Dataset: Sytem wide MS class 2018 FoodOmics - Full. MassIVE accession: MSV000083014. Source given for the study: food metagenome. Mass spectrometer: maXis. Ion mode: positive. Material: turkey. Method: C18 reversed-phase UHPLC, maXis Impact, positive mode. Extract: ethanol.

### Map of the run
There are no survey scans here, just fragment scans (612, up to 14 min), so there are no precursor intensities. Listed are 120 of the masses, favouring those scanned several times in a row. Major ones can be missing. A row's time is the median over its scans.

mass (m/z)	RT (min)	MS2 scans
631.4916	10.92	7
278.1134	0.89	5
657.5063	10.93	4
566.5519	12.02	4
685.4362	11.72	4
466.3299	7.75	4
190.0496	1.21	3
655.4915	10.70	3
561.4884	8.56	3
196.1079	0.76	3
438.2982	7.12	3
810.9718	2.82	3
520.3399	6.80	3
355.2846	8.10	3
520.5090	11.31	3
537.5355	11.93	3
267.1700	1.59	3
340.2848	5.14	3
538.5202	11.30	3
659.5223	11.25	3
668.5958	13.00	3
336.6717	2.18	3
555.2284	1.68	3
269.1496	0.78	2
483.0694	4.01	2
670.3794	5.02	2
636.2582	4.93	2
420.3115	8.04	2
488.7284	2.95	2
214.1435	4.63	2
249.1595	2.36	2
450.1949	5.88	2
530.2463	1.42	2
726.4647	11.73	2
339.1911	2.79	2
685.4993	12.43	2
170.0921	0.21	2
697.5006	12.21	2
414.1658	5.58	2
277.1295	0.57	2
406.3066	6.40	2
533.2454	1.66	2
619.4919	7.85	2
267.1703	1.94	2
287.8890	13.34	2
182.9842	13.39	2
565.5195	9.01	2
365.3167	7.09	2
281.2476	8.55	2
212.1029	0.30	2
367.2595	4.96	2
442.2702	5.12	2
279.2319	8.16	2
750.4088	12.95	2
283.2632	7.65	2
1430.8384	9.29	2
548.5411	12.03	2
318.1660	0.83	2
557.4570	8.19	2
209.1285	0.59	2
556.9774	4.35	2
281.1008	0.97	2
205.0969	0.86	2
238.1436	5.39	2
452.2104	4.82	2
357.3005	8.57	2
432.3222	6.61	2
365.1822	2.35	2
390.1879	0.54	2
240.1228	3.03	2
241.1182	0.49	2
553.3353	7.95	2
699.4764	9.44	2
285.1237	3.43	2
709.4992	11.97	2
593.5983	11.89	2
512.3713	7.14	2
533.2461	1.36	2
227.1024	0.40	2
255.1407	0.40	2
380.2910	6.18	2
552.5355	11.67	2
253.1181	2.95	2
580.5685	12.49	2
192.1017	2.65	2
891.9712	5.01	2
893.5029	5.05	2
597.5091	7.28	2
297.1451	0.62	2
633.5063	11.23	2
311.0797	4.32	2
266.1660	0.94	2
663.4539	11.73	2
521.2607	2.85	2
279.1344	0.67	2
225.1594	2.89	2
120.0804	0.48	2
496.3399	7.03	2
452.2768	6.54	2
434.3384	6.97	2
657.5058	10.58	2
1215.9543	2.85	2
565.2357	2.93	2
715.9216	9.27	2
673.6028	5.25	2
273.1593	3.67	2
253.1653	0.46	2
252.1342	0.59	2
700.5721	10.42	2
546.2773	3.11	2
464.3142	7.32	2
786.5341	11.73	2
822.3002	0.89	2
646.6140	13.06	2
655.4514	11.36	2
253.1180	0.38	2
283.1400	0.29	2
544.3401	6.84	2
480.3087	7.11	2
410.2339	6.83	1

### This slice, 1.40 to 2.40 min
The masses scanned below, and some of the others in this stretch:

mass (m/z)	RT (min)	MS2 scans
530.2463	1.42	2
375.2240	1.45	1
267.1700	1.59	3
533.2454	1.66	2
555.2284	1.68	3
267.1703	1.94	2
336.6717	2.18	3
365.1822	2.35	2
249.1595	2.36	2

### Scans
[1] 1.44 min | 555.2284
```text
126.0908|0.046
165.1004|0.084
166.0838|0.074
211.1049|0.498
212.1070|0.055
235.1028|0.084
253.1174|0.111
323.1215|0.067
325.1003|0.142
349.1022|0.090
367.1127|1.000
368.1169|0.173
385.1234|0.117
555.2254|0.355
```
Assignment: Ion C22H36N4NaO11+, likely [M+Na]+ of C22H36N4O11; structure open. (p = 0.94). Class: Carboxylic acids and derivatives.
Chance of each structure for C22H36N4O11 [M+Na]+:
- CC(=O)NCCCCC(NC(=O)CC(O)(CC(=O)NC(CCCCNC(C)=O)C(=O)O)C(=O)O)C(=O)O (in silico) (0.20)
- other (0.80)
Peak assignments:
- 555.2254: C22H36N4NaO11+ precursor
- 367.1127: C16H19N2O8+
- 325.1003: C12H18N2NaO7+
- 323.1215: C13H20N2NaO6+
- 253.1174: C12H17N2O4+
- 235.1028: C7H15N4O5+
- 211.1049: C8H16N2NaO3+
- 166.0838: C7H13NNaO2+
- 165.1004: C7H14N2NaO+
- 126.0908: C7H12NO+

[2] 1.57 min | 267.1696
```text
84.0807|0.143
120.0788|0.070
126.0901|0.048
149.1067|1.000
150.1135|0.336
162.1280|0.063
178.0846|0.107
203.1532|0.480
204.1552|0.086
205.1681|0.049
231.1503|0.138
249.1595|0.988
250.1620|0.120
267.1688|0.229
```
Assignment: Tentative formulas, best first: C14H23N2O3+, score 0.86. Top candidate: [M+H]+ of C14H22N2O3. Assuming C14H23N2O3+: assigned product ions: 249.1595 C14H21N2O2+, 203.1532 C13H19N2+, 162.1280 C11H16N+, 149.1067 C9H13N2+, 126.0901 C7H12NO+, 84.0807 C5H10N+. Losses from the precursor: CH2O2 + H2O to 203.1532.

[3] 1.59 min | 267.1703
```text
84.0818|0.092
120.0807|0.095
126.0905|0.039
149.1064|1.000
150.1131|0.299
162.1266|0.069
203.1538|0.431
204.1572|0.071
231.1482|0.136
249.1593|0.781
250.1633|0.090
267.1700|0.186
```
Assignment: Tentative formulas, best first: C14H23N2O3+, score 0.96. Top candidate: [M+H]+ of C14H22N2O3. Assuming C14H23N2O3+: peaks explained: 249.1593 C14H21N2O2+, 231.1482 C14H19N2O+, 203.1538 C13H19N2+, 162.1266 C11H16N+, 149.1064 C9H13N2+, 120.0807 C8H10N+. Losses from the precursor: H2O to 249.1593, 2 H2O to 231.1482, CH2O2 + H2O to 203.1538.

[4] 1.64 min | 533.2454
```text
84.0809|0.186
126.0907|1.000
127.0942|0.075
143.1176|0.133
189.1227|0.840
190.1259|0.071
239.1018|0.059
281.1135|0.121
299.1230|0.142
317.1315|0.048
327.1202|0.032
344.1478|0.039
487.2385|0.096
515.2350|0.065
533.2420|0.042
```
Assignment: This mass peaks at the same time as that of scan 1, and the two masses fit one molecule, C22H36N4O11, as [M+Na]+ there and [M+H]+ here. The ion is then C22H37N4O11+.
Chance of each structure for C22H36N4O11 [M+H]+:
- CC(=O)NCCCCC(NC(=O)CC(O)(CC(=O)NC(CCCCNC(C)=O)C(=O)O)C(=O)O)C(=O)O (in silico) (0.18)
- other (0.82)
Peak assignments:
- 533.2420: C22H37N4O11+ precursor
- 515.2350: C22H35N4O10+ (loss of H2O)
- 487.2385: C21H35N4O9+ (loss of CH2O2)
- 299.1230: C13H19N2O6+
- 281.1135: C13H17N2O5+
- 239.1018: C11H15N2O4+
- 189.1227: C8H17N2O3+
- 143.1176: C7H15N2O+
- 126.0907: C7H12NO+
- 84.0809: C5H10N+

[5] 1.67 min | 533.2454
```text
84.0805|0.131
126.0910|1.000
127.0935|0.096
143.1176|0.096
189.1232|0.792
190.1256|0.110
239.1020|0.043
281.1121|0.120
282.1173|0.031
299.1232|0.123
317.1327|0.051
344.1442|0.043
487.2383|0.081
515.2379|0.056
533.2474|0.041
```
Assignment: This mass peaks at the same time as that of scan 1, and together they fit one molecule, C22H36N4O11, as [M+Na]+ there and [M+H]+ here. The ion is then C22H37N4O11+.
Chance of each structure for C22H36N4O11 [M+H]+:
- CC(=O)NCCCCC(NC(=O)CC(O)(CC(=O)NC(CCCCNC(C)=O)C(=O)O)C(=O)O)C(=O)O (in silico) (0.18)
- other (0.82)
Peak assignments:
- 533.2474: C22H37N4O11+ precursor
- 487.2383: C21H35N4O9+ (loss of CH2O2)
- 344.1442: C14H22N3O7+
- 317.1327: C13H21N2O7+
- 299.1232: C13H19N2O6+
- 281.1121: C13H17N2O5+
- 239.1020: C11H15N2O4+
- 189.1232: C8H17N2O3+
- 143.1176: C7H15N2O+
- 126.0910: C7H12NO+
- 84.0805: C5H10N+

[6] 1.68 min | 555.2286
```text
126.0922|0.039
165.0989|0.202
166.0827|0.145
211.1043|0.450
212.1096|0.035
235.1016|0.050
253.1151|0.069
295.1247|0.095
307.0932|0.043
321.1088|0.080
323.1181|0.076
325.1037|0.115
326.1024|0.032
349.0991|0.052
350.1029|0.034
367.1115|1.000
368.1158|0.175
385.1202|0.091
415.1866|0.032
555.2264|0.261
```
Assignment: Ion C22H36N4NaO11+, likely [M+Na]+ of C22H36N4O11; structure open. (p = 0.94). Class: Carboxylic acids and derivatives.
Chance of each structure for C22H36N4O11 [M+Na]+:
- CC(=O)NCCCCC(NC(=O)CC(O)(CC(=O)NC(CCCCNC(C)=O)C(=O)O)C(=O)O)C(=O)O (in silico) (0.20)
- other (0.80)
Peak assignments:
- 555.2264: C22H36N4NaO11+ precursor
- 325.1037: C14H17N2O7+
- 253.1151: C10H18N2NaO4+
- 235.1016: C5H16N4NaO5+
- 211.1043: C8H16N2NaO3+
- 165.0989: C7H14N2NaO+

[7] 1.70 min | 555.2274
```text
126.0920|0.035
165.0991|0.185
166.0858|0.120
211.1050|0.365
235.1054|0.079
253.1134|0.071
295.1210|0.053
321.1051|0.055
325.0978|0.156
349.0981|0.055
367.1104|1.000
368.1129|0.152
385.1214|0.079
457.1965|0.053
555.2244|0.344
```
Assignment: Ion C22H36N4NaO11+, likely [M+Na]+ of C22H36N4O11; structure open. (p = 0.94). Class: Carboxylic acids and derivatives.
Chance of each structure for C22H36N4O11 [M+Na]+:
- CC(=O)NCCCCC(NC(=O)CC(O)(CC(=O)NC(CCCCNC(C)=O)C(=O)O)C(=O)O)C(=O)O (in silico) (0.20)
- other (0.80)
Peak assignments:
- 555.2244: C22H36N4NaO11+ precursor
- 385.1214: C14H22N2NaO9+
- 367.1104: C14H20N2NaO8+
- 349.0981: C11H17N4O9+
- 325.0978: C9H17N4O9+
- 321.1051: C13H18N2NaO6+
- 253.1134: C7H17N4O6+
- 235.1054: C10H16N2NaO3+
- 211.1050: C8H16N2NaO3+
- 166.0858: C9H12NO2+
- 165.0991: C7H14N2NaO+

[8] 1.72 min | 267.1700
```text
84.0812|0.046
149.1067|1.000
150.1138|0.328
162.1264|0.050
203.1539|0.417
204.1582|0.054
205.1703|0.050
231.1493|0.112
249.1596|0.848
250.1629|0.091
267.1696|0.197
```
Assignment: The ion is best explained as C14H23N2O3+.
Peak assignments:
- 267.1696: C14H23N2O3+ precursor
- 249.1596: C14H21N2O2+ (loss of H2O)
- 231.1493: C14H19N2O+ (loss of 2 H2O)
- 205.1703: C13H21N2+ (loss of CH2O3)
- 203.1539: C13H19N2+ (loss of CH2O2 + H2O)
- 162.1264: C11H16N+
- 149.1067: C9H13N2+
- 84.0812: C5H10N+

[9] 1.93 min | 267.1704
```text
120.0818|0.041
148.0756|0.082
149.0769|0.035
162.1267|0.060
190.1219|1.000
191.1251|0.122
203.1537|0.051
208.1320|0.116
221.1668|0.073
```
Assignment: Tentative composition C14H23N2O3+. (p = 0.55).
Peak assignments:
- 208.1320: C12H18NO2+ (loss of C2H5NO)
- 203.1537: C13H19N2+ (loss of CH2O2 + H2O)
- 190.1219: C12H16NO+ (loss of C2H7NO2)
- 162.1267: C11H16N+
- 148.0756: C9H10NO+

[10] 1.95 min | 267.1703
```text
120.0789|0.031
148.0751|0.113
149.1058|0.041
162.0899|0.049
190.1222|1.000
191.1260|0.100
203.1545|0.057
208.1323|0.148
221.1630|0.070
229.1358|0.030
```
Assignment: Tentative composition C14H23N2O3+. (p = 0.55).
Peak assignments:
- 208.1323: C12H18NO2+ (loss of C2H5NO)
- 203.1545: C13H19N2+ (loss of CH2O2 + H2O)
- 190.1222: C12H16NO+ (loss of C2H7NO2)
- 148.0751: C9H10NO+

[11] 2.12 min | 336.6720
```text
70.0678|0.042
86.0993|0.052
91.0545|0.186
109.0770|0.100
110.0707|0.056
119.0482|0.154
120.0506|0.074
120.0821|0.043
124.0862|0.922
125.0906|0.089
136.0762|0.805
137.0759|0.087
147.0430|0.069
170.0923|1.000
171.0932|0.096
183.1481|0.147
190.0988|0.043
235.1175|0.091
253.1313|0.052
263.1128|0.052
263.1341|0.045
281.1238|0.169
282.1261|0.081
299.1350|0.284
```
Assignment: Low-mass fragments fit 124.0862 C6H10N3+, 110.0707 C5H8N3+, 91.0545 C7H7+. Often a marker: 91.0545 (benzyl or tropylium); isomers are possible.

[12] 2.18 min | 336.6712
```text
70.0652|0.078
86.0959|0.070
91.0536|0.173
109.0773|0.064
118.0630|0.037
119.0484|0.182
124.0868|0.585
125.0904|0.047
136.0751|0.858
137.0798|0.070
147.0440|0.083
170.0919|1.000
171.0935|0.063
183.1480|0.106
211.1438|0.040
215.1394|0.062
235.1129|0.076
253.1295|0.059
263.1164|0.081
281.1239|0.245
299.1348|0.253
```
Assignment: Low-mass fragments fit 136.0751 C8H10NO+, 124.0868 C6H10N3+, 91.0536 C7H7+, 86.0959 C5H12N+, 70.0652 C4H8N+. Often a marker: 136.0751 (tyrosine immonium), 91.0536 (benzyl or tropylium); isomers are possible.

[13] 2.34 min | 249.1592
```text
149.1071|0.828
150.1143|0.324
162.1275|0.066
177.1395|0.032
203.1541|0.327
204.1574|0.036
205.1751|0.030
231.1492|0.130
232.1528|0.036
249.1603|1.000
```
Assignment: C14H21N2O2+ fits the precursor's mass; [M+H]+ of C14H20N2O2. Structure not assigned.
Peak assignments:
- 249.1603: C14H21N2O2+ precursor
- 231.1492: C14H19N2O+ (loss of H2O)
- 203.1541: C13H19N2+ (loss of CH2O2)
- 162.1275: C11H16N+ (loss of C3H5NO2)
- 150.1143: C9H14N2+•
- 149.1071: C9H13N2+

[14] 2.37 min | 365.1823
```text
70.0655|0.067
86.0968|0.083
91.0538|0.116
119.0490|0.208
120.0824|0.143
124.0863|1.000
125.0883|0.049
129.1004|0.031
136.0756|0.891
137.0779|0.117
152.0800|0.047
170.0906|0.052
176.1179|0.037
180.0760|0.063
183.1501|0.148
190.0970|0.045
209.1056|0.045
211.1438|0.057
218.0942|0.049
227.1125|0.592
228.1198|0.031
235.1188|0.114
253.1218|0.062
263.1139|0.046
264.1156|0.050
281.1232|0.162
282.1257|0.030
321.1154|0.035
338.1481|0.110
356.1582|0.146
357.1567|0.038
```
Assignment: Tentative formulas, best first: C17H25N4O5+, score 0.18. Low-mass fragments fit 136.0756 C8H10NO+, 124.0863 C6H10N3+, 91.0538 C7H7+, 86.0968 C5H12N+, 70.0655 C4H8N+. Often a marker: 136.0756 (tyrosine immonium); isomers are possible.

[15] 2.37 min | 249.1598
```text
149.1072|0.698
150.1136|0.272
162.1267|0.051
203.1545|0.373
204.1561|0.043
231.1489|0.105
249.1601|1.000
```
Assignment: Losses from the precursor: H2O to 231.1489, CH2O2 to 203.1545. Low-mass fragments fit 162.1267 C11H16N+, 149.1072 C9H13N2+.

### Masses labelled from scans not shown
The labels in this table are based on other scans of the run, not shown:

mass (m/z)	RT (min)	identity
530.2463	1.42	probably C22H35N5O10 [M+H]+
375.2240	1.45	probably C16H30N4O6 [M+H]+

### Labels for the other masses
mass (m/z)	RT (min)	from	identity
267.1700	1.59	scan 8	C14H23N2O3+
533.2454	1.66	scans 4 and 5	probably C22H36N4O11 [M+H]+
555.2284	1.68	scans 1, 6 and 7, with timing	probably [M+Na]+ of the molecule that gives 533.2454 (C22H36N4O11)
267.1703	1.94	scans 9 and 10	tentatively C14H23N2O3+
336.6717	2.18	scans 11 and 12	unassigned
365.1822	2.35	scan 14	unassigned
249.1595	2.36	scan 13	probably C14H20N2O2 [M+H]+

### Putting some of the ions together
- At 1.66 min, 2 masses probably come from one molecule, C22H36N4O11: 533.2454 [M+H]+ and 555.2284 [M+Na]+.